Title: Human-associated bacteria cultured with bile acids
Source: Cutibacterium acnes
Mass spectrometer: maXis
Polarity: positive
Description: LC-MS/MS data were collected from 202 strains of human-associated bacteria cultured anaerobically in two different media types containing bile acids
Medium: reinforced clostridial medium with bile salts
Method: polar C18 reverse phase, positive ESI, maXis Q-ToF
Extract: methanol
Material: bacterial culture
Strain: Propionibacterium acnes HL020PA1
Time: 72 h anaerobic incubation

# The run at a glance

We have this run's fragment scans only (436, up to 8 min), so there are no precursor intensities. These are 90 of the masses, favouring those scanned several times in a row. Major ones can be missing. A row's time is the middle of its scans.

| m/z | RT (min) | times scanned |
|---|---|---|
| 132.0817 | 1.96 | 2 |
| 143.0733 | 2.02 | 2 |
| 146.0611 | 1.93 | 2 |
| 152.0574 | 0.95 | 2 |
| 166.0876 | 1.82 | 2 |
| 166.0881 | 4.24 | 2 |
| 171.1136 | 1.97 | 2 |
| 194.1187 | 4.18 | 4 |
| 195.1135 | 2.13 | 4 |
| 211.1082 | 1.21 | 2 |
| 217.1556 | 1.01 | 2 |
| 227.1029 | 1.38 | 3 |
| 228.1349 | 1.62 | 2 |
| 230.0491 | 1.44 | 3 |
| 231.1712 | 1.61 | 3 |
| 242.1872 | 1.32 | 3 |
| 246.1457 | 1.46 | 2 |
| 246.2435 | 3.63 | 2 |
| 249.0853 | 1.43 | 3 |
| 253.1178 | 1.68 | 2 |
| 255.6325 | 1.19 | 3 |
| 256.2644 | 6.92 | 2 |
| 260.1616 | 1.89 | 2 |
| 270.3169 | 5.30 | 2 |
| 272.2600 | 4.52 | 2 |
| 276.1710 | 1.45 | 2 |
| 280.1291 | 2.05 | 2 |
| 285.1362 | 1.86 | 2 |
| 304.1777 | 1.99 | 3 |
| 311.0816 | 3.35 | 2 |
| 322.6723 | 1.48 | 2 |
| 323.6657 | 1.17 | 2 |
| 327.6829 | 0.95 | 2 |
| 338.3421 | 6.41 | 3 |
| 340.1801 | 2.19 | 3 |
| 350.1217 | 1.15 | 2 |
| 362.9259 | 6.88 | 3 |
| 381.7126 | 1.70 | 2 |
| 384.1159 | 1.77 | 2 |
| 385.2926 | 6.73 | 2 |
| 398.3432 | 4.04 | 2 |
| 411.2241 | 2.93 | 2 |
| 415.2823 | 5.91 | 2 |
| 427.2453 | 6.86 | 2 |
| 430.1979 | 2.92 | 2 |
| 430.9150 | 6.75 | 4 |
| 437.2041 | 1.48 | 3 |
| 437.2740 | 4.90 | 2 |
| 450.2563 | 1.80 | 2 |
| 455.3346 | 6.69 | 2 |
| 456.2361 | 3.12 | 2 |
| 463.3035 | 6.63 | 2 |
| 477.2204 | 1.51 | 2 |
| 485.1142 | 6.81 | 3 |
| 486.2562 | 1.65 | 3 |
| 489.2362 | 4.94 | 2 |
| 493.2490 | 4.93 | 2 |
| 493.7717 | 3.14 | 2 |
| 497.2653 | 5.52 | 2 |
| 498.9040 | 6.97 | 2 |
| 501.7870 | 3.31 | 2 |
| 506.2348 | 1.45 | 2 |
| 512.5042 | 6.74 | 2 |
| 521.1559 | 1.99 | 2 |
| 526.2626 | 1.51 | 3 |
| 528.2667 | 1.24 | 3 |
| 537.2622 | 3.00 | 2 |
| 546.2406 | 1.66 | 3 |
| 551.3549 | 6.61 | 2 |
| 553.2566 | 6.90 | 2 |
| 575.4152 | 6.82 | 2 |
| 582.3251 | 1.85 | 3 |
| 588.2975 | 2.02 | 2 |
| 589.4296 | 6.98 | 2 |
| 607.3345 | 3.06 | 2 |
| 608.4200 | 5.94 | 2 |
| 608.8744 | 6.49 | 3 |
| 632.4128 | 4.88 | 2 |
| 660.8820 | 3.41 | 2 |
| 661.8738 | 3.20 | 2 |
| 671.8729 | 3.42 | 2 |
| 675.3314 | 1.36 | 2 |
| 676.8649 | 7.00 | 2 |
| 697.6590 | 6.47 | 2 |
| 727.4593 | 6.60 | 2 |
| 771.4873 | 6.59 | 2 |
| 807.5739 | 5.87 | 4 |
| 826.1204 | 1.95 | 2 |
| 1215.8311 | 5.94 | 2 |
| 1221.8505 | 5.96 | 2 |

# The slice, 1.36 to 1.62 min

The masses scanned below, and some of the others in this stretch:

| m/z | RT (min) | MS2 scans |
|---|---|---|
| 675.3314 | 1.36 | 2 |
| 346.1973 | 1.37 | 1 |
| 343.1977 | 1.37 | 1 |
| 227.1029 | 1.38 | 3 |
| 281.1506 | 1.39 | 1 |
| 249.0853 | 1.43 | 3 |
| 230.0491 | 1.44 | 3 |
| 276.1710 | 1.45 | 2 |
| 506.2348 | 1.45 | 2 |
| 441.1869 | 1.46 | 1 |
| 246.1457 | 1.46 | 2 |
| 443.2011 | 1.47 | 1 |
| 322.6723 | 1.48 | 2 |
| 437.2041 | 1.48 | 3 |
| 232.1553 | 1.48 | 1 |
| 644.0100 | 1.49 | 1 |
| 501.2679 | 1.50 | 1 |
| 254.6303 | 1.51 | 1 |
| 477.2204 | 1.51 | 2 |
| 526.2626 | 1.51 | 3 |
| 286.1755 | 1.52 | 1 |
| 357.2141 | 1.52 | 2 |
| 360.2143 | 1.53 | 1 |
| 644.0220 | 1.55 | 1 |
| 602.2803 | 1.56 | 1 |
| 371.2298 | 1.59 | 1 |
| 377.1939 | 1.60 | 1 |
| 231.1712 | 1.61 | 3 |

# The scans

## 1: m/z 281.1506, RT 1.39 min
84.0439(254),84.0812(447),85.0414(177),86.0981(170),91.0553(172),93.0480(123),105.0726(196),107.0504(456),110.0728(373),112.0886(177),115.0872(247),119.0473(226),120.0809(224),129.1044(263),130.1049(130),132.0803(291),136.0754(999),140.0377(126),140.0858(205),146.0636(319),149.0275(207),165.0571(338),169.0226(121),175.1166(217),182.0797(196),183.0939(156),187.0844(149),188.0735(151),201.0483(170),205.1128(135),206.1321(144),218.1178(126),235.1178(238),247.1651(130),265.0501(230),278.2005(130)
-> The ion is C14H21N2O4+. This scan alone may not settle the call.

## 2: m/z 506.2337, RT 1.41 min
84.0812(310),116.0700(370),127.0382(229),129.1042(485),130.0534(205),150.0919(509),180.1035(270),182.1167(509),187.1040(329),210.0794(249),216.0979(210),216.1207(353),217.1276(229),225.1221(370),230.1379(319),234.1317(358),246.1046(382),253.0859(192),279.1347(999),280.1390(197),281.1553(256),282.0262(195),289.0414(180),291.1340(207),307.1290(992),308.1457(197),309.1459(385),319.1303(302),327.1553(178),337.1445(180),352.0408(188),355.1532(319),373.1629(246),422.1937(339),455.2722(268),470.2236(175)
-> Ion formula probably C21H36N3O11+. This scan alone may not settle the call. Confidence 0.79.

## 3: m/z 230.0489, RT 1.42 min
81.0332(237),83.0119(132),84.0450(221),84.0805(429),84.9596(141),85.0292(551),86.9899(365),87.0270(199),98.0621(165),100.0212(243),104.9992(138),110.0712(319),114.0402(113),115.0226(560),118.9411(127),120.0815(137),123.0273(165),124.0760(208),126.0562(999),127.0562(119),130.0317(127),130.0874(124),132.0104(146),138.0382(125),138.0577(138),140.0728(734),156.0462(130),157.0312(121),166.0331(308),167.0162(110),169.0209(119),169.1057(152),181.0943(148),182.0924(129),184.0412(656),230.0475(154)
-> Precursor loses CH2O2 + H2O to 166.0331. Fragments: 86.9899 C3H3OS+, 85.0292 C4H5O2+, 84.0805 C5H10N+. Ion formula probably C9H12NO4S+.

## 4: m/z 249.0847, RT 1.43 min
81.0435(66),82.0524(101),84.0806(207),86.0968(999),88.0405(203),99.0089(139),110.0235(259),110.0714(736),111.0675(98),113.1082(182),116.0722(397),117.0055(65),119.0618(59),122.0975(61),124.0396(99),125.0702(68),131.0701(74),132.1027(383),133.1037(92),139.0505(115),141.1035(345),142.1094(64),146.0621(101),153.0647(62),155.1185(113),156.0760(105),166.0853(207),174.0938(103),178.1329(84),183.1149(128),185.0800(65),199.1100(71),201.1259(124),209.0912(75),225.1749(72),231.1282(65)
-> Ion formula probably C10H14N2NaO4+. This scan alone may not settle the call.

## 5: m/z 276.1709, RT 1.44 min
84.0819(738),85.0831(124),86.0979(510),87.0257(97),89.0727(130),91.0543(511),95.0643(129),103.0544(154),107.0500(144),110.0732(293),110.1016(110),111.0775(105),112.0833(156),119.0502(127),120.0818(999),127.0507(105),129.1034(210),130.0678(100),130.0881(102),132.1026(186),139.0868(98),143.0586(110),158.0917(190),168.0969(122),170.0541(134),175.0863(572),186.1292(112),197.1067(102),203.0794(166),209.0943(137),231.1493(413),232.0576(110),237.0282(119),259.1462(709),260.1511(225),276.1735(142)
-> Precursor loses CH3NO to 231.1493. Peaks explained: 175.0863 C10H11N2O+, 91.0543 C7H7+. Likely formula C15H21N3O2 ([M+H]+, ion C15H22N3O2+).

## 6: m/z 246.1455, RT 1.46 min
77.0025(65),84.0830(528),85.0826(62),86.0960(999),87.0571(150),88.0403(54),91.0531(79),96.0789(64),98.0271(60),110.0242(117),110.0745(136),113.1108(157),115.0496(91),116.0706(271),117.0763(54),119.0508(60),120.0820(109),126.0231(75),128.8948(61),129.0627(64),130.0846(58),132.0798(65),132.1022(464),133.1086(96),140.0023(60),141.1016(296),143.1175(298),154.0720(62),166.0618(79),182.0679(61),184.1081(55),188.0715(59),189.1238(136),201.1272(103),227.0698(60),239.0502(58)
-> Assigned ions: 132.1022 C6H14NO2+, 86.0960 C5H12N+. Likely formula C10H19N3O4 ([M+H]+, ion C10H20N3O4+). Confidence 0.83.
Structure candidates for C10H19N3O4 [M+H]+, most likely first:
  35% Gly-Gly-Ile, CCC(C)C(NC(=O)CNC(=O)CN)C(=O)O
  12% Gly-Gly-Leu, CC(C)CC(NC(=O)CNC(=O)CN)C(=O)O
  5% Gly-Leu-Gly, CC(C)CC(NC(=O)CN)C(=O)NCC(=O)O
  48% none of these

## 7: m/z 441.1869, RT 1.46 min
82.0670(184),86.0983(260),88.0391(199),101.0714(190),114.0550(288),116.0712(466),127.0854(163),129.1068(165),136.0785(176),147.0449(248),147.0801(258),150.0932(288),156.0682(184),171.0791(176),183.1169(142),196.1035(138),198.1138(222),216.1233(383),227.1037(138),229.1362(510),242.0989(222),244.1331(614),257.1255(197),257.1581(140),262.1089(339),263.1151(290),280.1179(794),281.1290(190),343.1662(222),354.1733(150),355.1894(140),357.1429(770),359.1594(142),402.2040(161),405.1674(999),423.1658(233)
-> Precursor loses 2 H2O to 405.1674. Likely formula C20H28N2O9 ([M+H]+, ion C20H29N2O9+). This scan alone may not settle the call. Confidence 0.89.
Structure candidates for C20H28N2O9 [M+H]+, most likely first:
  6% O=C(CNC(Cc1ccc(O)cc1)C(=O)N1CCCC1C(=O)O)C(O)C(O)C(O)CO (in silico)
  5% O=C(O)C1CCCN1C(=O)C(Cc1ccc(O)cc1)NCC1(O)OC(CO)C(O)C1O (in silico)
  89% none of these

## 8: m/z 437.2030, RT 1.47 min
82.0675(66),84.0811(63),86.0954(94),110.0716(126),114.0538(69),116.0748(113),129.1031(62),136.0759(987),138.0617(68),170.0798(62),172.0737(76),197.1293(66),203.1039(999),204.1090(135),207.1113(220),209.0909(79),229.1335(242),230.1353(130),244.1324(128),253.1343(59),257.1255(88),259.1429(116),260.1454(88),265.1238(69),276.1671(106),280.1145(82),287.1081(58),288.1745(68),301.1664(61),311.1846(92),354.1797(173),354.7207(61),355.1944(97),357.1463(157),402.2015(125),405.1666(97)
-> Assigned ions: 357.1463 C19H21N2O5+, 244.1324 C15H18NO2+, 229.1335 C14H17N2O+, 136.0759 C8H10NO+. Likely formula C20H28N4O7 ([M+H]+, ion C20H29N4O7+). Confidence 0.94.

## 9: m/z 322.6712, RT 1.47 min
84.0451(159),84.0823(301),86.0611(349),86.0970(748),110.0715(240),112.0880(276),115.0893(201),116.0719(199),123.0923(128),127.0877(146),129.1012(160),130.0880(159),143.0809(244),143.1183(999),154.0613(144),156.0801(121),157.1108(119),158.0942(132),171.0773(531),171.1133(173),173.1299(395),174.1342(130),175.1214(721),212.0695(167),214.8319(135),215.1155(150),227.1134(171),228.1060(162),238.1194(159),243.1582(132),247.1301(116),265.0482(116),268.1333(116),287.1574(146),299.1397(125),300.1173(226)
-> Low-mass fragments fit 86.0970 C5H12N+, 84.0451 C4H6NO+. Commonly read as 86.0970 (leucine or isoleucine immonium), 84.0451 (glutamate or glutamine fragment), though other structures fit. Formula: undetermined. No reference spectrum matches.

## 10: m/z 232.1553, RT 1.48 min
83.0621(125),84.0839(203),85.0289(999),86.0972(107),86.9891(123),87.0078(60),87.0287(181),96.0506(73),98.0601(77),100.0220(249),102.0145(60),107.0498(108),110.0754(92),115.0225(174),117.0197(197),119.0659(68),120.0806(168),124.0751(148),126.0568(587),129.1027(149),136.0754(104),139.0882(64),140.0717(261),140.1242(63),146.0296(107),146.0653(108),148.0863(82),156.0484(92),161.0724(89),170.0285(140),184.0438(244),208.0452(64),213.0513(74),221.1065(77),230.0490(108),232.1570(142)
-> Precursor loses C6H10O4 to 86.0972. The ion is C11H22NO4+. This scan alone may not settle the call. Some main peaks are unassigned, so the spectrum may be mixed.

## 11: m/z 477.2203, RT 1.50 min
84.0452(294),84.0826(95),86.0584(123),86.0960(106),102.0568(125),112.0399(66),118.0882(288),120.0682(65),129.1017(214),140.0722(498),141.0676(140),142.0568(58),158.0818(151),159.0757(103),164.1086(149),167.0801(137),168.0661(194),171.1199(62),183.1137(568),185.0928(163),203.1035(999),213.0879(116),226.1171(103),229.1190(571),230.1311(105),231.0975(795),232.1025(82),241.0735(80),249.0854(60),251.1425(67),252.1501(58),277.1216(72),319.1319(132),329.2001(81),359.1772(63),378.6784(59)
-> Reads as magnesium adduct ion (MgC15H39N3O10S+). Confidence 0.54.

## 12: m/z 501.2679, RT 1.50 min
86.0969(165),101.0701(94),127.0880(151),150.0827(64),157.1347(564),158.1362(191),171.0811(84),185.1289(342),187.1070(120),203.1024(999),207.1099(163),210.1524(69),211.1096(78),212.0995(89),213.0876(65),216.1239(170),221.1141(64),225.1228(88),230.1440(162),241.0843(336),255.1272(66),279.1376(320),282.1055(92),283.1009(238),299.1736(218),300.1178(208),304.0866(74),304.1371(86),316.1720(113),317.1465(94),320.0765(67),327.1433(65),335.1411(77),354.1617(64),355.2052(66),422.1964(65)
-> Ion formula probably C21H37N6O8+. Confidence 0.55.

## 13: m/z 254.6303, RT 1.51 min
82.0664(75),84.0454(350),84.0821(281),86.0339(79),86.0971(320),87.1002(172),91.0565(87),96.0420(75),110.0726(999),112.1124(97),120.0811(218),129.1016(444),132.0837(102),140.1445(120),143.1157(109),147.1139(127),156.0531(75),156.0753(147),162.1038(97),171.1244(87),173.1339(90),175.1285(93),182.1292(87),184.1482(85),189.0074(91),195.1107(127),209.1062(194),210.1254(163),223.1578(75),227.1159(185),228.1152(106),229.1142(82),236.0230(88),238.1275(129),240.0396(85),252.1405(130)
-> Formula: undetermined. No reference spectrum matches.

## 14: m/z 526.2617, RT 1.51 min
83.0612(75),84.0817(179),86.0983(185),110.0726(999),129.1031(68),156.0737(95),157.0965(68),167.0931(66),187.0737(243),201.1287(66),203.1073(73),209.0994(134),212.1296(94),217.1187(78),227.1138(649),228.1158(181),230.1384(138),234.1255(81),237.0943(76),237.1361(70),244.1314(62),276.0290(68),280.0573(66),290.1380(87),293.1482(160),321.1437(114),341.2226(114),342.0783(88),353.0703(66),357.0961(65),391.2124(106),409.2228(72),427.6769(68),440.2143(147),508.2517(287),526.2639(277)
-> Precursor loses H2O to 508.2517. Fragment formulas: 508.2517 C22H34N7O7+, 440.2143 C19H30N5O7+, 342.0783 C10H12N7O7+, 321.1437 C16H21N2O5+, 230.1384 C11H20NO4+, 84.0817 C5H10N+. Ion formula probably C22H36N7O8+. Confidence 0.55.

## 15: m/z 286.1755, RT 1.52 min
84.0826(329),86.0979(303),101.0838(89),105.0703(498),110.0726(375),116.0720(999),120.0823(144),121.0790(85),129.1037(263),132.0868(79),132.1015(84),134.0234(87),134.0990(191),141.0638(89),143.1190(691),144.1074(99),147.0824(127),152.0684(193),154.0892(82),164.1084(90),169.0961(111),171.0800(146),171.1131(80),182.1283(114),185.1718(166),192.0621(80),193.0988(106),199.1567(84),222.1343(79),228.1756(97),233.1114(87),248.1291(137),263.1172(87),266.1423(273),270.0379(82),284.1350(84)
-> Ion formula probably C13H24N3O4+.

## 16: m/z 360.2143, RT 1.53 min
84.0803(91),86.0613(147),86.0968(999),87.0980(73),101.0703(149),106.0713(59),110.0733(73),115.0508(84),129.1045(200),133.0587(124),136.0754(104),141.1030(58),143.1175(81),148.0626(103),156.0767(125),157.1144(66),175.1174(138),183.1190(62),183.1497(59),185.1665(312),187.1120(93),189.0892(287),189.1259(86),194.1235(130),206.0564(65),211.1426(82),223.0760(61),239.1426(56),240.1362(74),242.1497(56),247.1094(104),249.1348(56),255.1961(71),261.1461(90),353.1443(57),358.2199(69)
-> Likely formula C16H29N3O6 ([M+H]+, ion C16H30N3O6+). This scan alone may not settle the call. Confidence 0.72.
Structure candidates for C16H29N3O6 [M+H]+, most likely first:
  18% Leu-Val-Glu, CC(C)CC(N)C(=O)NC(C(=O)NC(CCC(=O)O)C(=O)O)C(C)C
  15% Ile-Val-Glu, CCC(C)C(N)C(=O)NC(C(=O)NC(CCC(=O)O)C(=O)O)C(C)C
  5% Val-Ile-Glu, CCC(C)C(NC(=O)C(N)C(C)C)C(=O)NC(CCC(=O)O)C(=O)O
  3% Val-Leu-Glu, CC(C)CC(NC(=O)C(N)C(C)C)C(=O)NC(CCC(=O)O)C(=O)O
  3% CCCC(NC(=O)C(N)CC(C)C)C(=O)NC(CCC(=O)O)C(=O)O (in silico)
  56% none of these

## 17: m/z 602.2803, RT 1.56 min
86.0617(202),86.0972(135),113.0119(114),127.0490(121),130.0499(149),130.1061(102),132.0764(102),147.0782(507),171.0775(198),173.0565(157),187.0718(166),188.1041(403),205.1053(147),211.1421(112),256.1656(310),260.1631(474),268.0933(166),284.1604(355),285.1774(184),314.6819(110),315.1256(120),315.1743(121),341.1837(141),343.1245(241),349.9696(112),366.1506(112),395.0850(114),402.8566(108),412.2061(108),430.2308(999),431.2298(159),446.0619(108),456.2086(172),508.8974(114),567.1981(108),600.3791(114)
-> Likely formula C24H39N7O11 ([M+H]+, ion C24H40N7O11+). This scan alone may not settle the call. Confidence 0.86.

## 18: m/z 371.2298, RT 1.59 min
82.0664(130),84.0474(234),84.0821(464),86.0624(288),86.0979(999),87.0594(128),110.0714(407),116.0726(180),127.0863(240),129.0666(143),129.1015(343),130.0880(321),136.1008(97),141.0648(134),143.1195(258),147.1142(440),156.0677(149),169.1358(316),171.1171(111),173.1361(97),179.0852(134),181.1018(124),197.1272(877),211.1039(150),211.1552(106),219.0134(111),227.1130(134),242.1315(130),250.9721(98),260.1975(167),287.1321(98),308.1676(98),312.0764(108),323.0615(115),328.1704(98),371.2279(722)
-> The ion is C17H31N4O5+. This scan alone may not settle the call.

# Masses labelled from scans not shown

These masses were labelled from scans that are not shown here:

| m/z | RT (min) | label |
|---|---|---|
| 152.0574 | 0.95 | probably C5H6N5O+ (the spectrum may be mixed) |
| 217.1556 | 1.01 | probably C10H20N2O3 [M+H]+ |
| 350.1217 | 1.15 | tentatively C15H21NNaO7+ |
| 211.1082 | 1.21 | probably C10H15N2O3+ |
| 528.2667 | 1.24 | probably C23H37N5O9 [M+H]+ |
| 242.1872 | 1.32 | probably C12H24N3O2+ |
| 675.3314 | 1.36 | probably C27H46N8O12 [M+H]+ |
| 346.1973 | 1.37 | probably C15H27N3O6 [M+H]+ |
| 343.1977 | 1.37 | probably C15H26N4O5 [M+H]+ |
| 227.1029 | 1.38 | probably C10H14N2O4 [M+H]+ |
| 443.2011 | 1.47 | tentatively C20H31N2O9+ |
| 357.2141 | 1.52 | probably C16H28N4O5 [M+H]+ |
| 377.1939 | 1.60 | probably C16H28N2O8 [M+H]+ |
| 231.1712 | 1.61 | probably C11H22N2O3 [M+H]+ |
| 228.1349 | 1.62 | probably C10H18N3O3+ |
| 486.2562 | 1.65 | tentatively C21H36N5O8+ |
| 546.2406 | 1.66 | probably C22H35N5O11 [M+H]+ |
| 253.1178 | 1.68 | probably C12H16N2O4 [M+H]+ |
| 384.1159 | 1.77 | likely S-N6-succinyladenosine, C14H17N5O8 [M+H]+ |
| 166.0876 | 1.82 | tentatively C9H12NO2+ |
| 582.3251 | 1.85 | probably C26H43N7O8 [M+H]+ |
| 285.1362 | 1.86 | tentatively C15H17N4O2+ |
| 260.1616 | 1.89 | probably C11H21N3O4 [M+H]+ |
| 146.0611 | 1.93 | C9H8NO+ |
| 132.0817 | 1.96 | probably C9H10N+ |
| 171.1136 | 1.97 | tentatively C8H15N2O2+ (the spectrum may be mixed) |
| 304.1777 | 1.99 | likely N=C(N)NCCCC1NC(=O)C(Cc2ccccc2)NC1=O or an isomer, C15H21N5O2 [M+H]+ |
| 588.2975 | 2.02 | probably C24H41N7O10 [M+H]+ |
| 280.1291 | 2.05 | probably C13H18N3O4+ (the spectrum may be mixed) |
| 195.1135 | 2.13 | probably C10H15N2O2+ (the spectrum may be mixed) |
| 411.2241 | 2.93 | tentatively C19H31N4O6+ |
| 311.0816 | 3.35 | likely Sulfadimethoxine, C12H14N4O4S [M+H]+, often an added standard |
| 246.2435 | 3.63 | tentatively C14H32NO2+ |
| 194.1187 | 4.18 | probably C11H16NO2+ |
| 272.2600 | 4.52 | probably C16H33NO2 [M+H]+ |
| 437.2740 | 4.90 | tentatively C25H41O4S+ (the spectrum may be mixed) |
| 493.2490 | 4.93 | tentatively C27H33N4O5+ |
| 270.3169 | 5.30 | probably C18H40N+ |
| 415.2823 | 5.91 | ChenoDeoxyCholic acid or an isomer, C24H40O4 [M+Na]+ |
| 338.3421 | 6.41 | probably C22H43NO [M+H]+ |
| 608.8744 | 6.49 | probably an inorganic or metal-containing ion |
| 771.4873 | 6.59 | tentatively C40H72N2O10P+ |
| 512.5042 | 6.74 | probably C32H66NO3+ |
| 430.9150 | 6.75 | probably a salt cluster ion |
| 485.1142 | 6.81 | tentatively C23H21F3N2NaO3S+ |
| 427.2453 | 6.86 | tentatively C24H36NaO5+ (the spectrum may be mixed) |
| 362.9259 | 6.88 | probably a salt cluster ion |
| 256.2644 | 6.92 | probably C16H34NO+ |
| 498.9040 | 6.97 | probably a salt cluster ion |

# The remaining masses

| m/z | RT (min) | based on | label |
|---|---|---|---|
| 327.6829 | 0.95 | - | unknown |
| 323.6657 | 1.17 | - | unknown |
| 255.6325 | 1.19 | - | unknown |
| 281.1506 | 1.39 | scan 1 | probably C14H21N2O4+ |
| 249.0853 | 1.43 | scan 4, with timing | probably [M+Na]+ of the molecule that gives 227.1029 (C10H14N2O4) |
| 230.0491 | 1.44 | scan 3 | tentatively C9H12NO4S+ |
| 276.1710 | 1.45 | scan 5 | probably C15H21N3O2 [M+H]+ |
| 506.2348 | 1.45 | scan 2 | tentatively C21H36N3O11+ |
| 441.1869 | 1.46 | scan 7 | probably C20H28N2O9 [M+H]+ |
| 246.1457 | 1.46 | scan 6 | probably C10H19N3O4 [M+H]+ |
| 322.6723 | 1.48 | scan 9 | unknown |
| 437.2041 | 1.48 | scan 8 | probably C20H28N4O7 [M+H]+ |
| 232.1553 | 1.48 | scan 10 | probably C11H22NO4+ (the spectrum may be mixed) |
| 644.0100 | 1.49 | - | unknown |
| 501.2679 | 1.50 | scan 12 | tentatively C21H37N6O8+ |
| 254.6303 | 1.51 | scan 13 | unknown |
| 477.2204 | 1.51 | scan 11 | probably a magnesium adduct ion |
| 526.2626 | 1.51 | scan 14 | tentatively C22H36N7O8+ |
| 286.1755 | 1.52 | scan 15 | tentatively C13H24N3O4+ |
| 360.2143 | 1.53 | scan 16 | probably C16H29N3O6 [M+H]+ |
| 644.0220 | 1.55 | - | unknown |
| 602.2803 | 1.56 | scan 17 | probably C24H39N7O11 [M+H]+ |
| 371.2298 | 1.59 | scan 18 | probably C17H31N4O5+ |
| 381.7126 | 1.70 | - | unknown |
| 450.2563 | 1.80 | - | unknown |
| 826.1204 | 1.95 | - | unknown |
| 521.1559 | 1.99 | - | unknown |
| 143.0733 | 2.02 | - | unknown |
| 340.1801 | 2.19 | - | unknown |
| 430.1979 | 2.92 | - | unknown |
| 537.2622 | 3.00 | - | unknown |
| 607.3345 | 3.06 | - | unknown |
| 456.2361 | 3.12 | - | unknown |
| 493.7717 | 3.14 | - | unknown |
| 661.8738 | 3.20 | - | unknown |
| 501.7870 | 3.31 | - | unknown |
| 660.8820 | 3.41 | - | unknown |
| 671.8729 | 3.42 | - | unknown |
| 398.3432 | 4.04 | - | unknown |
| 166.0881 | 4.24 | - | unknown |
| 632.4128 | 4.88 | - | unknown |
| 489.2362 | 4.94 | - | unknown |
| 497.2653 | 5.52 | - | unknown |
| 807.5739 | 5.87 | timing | probably [2M+Na]+ of the molecule that gives 415.2823 (ChenoDeoxyCholic acid or an isomer) |
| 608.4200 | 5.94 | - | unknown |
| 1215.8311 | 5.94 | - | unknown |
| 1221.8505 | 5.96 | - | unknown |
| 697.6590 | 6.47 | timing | probably [2M+Na]+ of the molecule that gives 338.3421 (C22H43NO) |
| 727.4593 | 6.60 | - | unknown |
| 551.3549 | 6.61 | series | probably an ethoxylated polymer, in a series with steps of C2H4O |
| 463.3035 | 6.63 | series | probably an ethoxylated polymer, in a series with steps of C2H4O |
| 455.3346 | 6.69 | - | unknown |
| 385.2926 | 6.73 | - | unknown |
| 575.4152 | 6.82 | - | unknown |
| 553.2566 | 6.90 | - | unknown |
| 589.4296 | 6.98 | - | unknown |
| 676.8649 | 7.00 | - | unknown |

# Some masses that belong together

- At 1.38 min, 2 masses probably come from one molecule, C10H14N2O4: 227.1029 [M+H]+ and 249.0853 [M+Na]+.
- At 5.91 min, 2 masses probably come from one molecule, ChenoDeoxyCholic acid or an isomer (C24H40O4): 415.2823 [M+Na]+ and 807.5739 [2M+Na]+.
- At 6.41 min, 2 masses probably come from one molecule, C22H43NO: 338.3421 [M+H]+ and 697.6590 [2M+Na]+.